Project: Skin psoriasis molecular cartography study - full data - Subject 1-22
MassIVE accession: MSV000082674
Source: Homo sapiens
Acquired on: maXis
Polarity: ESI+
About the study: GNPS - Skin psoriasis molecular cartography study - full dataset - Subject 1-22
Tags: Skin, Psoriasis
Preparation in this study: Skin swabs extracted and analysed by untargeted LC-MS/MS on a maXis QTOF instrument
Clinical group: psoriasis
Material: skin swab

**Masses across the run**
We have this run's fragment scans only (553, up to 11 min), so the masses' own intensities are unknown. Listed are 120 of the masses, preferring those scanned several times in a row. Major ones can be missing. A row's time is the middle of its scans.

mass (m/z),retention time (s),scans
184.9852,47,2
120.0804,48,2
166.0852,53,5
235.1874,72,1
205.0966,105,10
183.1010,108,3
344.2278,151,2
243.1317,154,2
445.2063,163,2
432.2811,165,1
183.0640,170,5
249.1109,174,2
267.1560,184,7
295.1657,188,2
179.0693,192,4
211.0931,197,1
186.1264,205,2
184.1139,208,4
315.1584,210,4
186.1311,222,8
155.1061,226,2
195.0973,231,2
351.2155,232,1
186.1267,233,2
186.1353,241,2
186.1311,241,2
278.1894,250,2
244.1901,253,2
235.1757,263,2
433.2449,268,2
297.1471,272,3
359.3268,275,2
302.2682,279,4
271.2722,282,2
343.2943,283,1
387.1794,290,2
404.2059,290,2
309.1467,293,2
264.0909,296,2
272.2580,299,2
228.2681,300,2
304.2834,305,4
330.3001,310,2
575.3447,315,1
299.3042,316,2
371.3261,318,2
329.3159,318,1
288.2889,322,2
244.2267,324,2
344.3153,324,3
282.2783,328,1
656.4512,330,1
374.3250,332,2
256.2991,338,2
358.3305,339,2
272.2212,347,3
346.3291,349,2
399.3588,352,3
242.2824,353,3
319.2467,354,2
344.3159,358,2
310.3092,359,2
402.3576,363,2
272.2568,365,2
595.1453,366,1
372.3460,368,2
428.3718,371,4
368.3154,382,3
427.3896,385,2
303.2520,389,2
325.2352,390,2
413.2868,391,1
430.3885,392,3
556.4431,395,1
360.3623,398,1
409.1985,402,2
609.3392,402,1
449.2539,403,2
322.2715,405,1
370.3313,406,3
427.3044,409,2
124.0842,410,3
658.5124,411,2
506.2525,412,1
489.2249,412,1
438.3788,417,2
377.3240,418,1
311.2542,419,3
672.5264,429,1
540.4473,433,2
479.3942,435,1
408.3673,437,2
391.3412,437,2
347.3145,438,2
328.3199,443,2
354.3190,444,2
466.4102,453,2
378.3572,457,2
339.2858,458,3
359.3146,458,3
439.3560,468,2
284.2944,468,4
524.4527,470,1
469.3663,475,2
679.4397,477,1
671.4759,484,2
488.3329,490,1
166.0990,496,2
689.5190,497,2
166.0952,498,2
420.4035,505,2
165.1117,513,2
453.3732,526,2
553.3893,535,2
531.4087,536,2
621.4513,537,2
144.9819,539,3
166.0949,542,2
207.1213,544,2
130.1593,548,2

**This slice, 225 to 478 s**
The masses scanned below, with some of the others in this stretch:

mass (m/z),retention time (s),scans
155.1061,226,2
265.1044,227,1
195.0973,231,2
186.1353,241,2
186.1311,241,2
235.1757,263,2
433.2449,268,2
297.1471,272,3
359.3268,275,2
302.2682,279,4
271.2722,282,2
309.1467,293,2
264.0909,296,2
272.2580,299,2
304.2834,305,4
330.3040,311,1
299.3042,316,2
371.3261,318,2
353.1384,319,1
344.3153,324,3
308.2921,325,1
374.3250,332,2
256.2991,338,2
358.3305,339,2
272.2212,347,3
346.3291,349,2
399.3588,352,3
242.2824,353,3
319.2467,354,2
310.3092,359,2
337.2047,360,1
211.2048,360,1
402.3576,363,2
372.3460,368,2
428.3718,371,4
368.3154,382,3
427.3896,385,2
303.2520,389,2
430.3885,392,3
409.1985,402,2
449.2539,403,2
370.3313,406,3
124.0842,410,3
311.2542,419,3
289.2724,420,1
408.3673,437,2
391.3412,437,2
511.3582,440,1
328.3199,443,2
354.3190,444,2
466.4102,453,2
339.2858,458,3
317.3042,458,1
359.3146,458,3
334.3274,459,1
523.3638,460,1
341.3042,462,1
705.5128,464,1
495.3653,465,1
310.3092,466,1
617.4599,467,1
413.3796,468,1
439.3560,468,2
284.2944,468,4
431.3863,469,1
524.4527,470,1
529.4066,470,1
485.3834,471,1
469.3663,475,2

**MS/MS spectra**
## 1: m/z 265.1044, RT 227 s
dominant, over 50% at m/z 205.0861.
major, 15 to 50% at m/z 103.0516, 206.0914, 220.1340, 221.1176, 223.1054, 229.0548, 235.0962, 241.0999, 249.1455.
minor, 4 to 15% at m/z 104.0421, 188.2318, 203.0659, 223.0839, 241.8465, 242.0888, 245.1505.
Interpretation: Best ion formula, uncertain: C12H18NaO5+.

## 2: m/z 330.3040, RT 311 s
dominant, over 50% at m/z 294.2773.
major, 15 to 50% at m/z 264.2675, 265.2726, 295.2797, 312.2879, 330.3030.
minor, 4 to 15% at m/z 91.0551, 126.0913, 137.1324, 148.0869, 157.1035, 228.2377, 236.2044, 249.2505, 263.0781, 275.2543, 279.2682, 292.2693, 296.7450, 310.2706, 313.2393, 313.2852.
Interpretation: Fragments with one fitting formula: 91.0551 C7H7+. No formula scored well. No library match.

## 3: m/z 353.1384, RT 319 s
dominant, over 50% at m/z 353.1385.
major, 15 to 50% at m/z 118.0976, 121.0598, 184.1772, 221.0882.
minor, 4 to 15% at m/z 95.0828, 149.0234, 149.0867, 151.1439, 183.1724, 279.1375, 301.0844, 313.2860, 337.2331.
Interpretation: Losses from the precursor: C2H2O3 to 279.1375. Fragments with one fitting formula: 118.0976 C4H12N3O+. No formula scored well. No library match.

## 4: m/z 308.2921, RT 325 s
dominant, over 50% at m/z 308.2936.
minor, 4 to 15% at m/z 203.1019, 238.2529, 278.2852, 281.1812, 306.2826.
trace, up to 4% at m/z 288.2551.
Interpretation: Best ion formula, uncertain: C20H38NO+. May be an in-source fragment.

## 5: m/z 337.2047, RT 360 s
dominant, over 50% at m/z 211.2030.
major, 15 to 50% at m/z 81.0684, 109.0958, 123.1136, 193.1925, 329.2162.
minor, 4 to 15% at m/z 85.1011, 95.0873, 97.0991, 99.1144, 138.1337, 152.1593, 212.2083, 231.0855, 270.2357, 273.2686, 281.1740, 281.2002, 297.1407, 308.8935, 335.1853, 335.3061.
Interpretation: The ion is C16H33O5S+. This scan alone may not settle the call. Some main peaks are unassigned, so the spectrum may be mixed.

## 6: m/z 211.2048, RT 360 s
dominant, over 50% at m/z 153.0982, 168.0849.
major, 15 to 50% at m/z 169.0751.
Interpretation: Best ion formula, uncertain: C14H27O+. Some main peaks are unassigned, so the spectrum may be mixed.

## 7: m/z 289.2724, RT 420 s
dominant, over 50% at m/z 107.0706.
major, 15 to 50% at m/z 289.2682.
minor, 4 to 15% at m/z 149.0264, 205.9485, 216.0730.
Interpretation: Likely formula C17H36O3 ([M+H]+, ion C17H37O3+).
Peak formulas, by exact mass:
  m/z 107.0706 C4H11O3+

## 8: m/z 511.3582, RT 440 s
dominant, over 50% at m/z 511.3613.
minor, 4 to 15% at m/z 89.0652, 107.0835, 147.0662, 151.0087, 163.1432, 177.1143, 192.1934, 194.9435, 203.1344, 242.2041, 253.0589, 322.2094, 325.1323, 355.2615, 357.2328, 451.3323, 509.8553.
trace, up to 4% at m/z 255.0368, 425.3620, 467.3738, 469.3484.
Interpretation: Losses from the precursor: C2H2O to 469.3484. Fragments with one fitting formula: 163.1432 C7H19N2O2+. No formula scored well. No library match.

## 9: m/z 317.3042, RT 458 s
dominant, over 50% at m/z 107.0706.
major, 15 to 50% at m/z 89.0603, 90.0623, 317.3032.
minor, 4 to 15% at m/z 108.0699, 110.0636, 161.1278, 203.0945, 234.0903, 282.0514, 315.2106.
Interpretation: Best ion formula, uncertain: C19H41O3+. This scan alone may not settle the call.
Peak formulas, by exact mass:
  m/z 107.0706 C4H11O3+
  m/z 317.3032 C19H41O3+ (precursor)

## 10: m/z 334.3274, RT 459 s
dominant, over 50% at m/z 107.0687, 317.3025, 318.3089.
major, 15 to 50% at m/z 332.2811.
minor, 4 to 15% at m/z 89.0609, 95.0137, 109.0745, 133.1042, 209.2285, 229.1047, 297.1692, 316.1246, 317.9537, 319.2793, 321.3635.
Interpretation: Losses from the precursor: NH3 to 317.3025. Fragments with one fitting formula: 95.0137 C5H3O2+. No formula scored well. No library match.

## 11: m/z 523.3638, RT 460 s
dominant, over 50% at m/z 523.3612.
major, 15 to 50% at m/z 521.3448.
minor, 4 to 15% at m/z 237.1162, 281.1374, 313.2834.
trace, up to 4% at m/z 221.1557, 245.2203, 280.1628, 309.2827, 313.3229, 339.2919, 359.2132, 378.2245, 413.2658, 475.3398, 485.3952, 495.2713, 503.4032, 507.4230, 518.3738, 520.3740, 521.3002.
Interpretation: Best ion formula, uncertain: C28H52NaO7+. This scan alone may not settle the call.

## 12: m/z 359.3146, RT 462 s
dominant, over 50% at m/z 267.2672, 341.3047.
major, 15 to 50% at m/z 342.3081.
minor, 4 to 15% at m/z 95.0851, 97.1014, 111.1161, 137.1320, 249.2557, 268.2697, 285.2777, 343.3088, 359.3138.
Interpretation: Likely the lipid MG 18:0 (C21H42O4, [M+H]+).
Peak formulas, by exact mass:
  m/z 95.0851 C7H11+
  m/z 97.1014 C7H13+
  m/z 111.1161 C8H15+
  m/z 137.1320 C10H17+
  m/z 249.2557 C18H33+
  m/z 267.2672 C18H35O+ loss of C3H8O3
  m/z 285.2777 C18H37O2+ loss of C3H6O2
  m/z 341.3047 C21H41O3+ loss of H2O
  m/z 359.3138 C21H43O4+ (precursor)

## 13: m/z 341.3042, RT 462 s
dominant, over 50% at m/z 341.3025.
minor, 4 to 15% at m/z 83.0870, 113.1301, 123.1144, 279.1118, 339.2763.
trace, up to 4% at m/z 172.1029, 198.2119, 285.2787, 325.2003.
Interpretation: Best ion formula, uncertain: C21H41O3+.

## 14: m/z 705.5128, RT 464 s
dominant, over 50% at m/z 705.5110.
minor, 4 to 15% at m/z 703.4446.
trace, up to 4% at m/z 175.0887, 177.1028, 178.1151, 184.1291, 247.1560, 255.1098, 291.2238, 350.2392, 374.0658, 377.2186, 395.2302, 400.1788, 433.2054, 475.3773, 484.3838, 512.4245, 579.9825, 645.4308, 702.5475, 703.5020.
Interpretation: Best ion formula, uncertain: C36H74NaO11+. This ion alone may not settle the call.

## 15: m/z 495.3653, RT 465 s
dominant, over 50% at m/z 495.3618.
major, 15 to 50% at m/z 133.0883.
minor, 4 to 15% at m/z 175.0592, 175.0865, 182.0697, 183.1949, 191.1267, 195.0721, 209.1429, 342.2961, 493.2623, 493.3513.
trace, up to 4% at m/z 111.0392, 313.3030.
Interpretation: Best ion formula, uncertain: C27H52NaO6+. This ion alone may not settle the call.

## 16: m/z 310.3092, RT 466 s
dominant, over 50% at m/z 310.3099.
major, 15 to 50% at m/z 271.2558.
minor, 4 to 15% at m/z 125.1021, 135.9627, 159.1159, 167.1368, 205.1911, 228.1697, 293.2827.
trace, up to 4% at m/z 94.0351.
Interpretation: Best ion formula, uncertain: C20H40NO+. This scan alone may not settle the call.

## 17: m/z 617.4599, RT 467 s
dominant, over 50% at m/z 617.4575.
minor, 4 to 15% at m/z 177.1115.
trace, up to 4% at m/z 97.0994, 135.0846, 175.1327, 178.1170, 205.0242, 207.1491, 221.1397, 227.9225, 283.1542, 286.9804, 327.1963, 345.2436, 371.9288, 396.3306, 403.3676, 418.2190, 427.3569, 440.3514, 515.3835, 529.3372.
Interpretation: Best ion formula, uncertain: C32H66NaO9+. This ion alone may not settle the call.

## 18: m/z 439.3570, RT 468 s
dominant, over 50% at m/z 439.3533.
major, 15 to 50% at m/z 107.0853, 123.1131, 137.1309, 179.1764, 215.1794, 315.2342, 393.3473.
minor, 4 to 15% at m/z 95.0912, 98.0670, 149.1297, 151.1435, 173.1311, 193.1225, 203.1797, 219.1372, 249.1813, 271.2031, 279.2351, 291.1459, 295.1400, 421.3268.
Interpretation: The ion is C30H47O2+.

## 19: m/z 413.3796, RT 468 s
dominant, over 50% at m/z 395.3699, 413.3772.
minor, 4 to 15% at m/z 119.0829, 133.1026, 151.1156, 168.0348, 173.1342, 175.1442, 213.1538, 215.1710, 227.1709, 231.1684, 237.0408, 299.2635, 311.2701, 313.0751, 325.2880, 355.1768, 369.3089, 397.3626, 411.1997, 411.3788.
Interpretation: Best ion formula, uncertain: C29H49O+.

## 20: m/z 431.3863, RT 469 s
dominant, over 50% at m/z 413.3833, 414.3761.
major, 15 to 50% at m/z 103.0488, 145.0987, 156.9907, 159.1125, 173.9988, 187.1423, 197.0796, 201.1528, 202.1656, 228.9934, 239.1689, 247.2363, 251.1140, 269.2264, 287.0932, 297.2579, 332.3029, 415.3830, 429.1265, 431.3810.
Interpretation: The ion is C29H51O2+. This scan alone may not settle the call. Some main peaks are unassigned, so the spectrum may be mixed.

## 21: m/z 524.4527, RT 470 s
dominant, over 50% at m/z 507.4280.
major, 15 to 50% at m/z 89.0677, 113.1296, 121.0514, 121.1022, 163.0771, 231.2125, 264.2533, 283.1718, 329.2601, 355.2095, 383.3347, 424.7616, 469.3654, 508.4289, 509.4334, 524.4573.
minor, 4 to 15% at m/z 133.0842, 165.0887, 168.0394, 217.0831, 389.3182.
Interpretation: The ion is C28H62NO7+. This scan alone may not settle the call.

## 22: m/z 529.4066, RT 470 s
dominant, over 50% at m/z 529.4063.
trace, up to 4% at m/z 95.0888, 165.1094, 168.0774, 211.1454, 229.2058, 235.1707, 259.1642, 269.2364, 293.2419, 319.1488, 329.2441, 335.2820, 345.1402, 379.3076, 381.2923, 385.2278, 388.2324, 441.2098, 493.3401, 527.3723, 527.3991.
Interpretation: The ion is C28H58NaO7+. This ion alone may not settle the call.

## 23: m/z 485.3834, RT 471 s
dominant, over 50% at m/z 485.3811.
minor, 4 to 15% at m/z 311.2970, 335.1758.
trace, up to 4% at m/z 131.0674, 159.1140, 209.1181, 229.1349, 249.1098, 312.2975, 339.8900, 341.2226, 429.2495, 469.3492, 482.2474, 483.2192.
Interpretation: Best ion formula, uncertain: C28H53O6+.

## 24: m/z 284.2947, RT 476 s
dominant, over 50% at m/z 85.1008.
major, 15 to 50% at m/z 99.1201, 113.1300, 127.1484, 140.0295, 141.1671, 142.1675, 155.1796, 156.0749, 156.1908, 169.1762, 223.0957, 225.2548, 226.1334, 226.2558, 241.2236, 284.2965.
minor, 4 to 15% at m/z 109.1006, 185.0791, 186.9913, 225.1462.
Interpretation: The ion is C18H38NO+. Some main peaks are unassigned, so the spectrum may be mixed.

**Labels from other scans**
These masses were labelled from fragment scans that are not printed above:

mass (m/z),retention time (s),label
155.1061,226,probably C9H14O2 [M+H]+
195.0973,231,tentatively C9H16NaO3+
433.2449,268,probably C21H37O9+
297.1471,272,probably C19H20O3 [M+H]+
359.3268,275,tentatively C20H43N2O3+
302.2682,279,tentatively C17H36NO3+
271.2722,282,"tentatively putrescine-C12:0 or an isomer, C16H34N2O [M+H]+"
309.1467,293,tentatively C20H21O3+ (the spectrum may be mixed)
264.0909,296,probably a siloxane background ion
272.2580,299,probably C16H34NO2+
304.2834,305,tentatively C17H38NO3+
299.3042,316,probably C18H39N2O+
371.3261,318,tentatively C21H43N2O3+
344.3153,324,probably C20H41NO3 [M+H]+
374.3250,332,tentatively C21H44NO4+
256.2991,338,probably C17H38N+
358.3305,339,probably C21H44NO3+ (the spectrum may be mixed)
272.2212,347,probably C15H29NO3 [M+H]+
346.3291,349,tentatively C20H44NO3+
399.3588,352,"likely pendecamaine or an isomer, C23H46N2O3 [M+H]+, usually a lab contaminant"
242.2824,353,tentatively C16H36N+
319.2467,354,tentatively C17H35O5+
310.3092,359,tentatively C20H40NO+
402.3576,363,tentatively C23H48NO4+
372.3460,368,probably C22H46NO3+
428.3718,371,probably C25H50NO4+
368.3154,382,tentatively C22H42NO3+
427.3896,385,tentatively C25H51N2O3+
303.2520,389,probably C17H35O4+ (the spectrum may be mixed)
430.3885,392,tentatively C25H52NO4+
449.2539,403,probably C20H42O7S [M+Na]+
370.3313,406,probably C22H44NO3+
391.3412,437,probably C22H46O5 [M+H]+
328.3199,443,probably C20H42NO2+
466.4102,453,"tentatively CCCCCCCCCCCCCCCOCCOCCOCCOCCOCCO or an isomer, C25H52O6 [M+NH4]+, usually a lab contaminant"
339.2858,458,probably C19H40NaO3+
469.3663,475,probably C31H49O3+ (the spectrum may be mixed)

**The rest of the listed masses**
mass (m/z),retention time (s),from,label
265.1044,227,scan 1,tentatively C12H18NaO5+
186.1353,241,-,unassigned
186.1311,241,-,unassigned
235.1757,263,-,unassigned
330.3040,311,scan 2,unassigned
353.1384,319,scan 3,unassigned
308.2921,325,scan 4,tentatively C20H38NO+
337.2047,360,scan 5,probably C16H33O5S+ (the spectrum may be mixed)
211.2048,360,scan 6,tentatively C14H27O+ (the spectrum may be mixed)
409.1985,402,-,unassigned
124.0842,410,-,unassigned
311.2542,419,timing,probably [M+Na]+ of the molecule that gives 289.2724 (C17H36O3)
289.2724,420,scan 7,probably C17H36O3 [M+H]+
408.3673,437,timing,probably [M+NH4]+ of the molecule that gives 391.3412 (C22H46O5)
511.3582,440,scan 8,unassigned
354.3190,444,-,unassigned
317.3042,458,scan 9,tentatively C19H41O3+
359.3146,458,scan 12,"likely MG 18:0, C21H42O4 [M+H]+"
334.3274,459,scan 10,unassigned
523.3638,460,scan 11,tentatively C28H52NaO7+
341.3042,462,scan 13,tentatively C21H41O3+
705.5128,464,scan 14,tentatively C36H74NaO11+
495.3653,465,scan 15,tentatively C27H52NaO6+
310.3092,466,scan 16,tentatively C20H40NO+
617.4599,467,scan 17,tentatively C32H66NaO9+
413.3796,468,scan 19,tentatively C29H49O+
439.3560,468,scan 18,probably C30H47O2+
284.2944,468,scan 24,probably C18H38NO+ (the spectrum may be mixed)
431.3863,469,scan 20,probably C29H51O2+ (the spectrum may be mixed)
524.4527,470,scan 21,probably C28H62NO7+
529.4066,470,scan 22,probably C28H58NaO7+
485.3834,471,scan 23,tentatively C28H53O6+

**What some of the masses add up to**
- At 420 s, 2 masses probably come from one molecule, C17H36O3: 289.2724 [M+H]+ and 311.2542 [M+Na]+.
- At 437 s, 2 masses probably come from one molecule, C22H46O5: 391.3412 [M+H]+ and 408.3673 [M+NH4]+.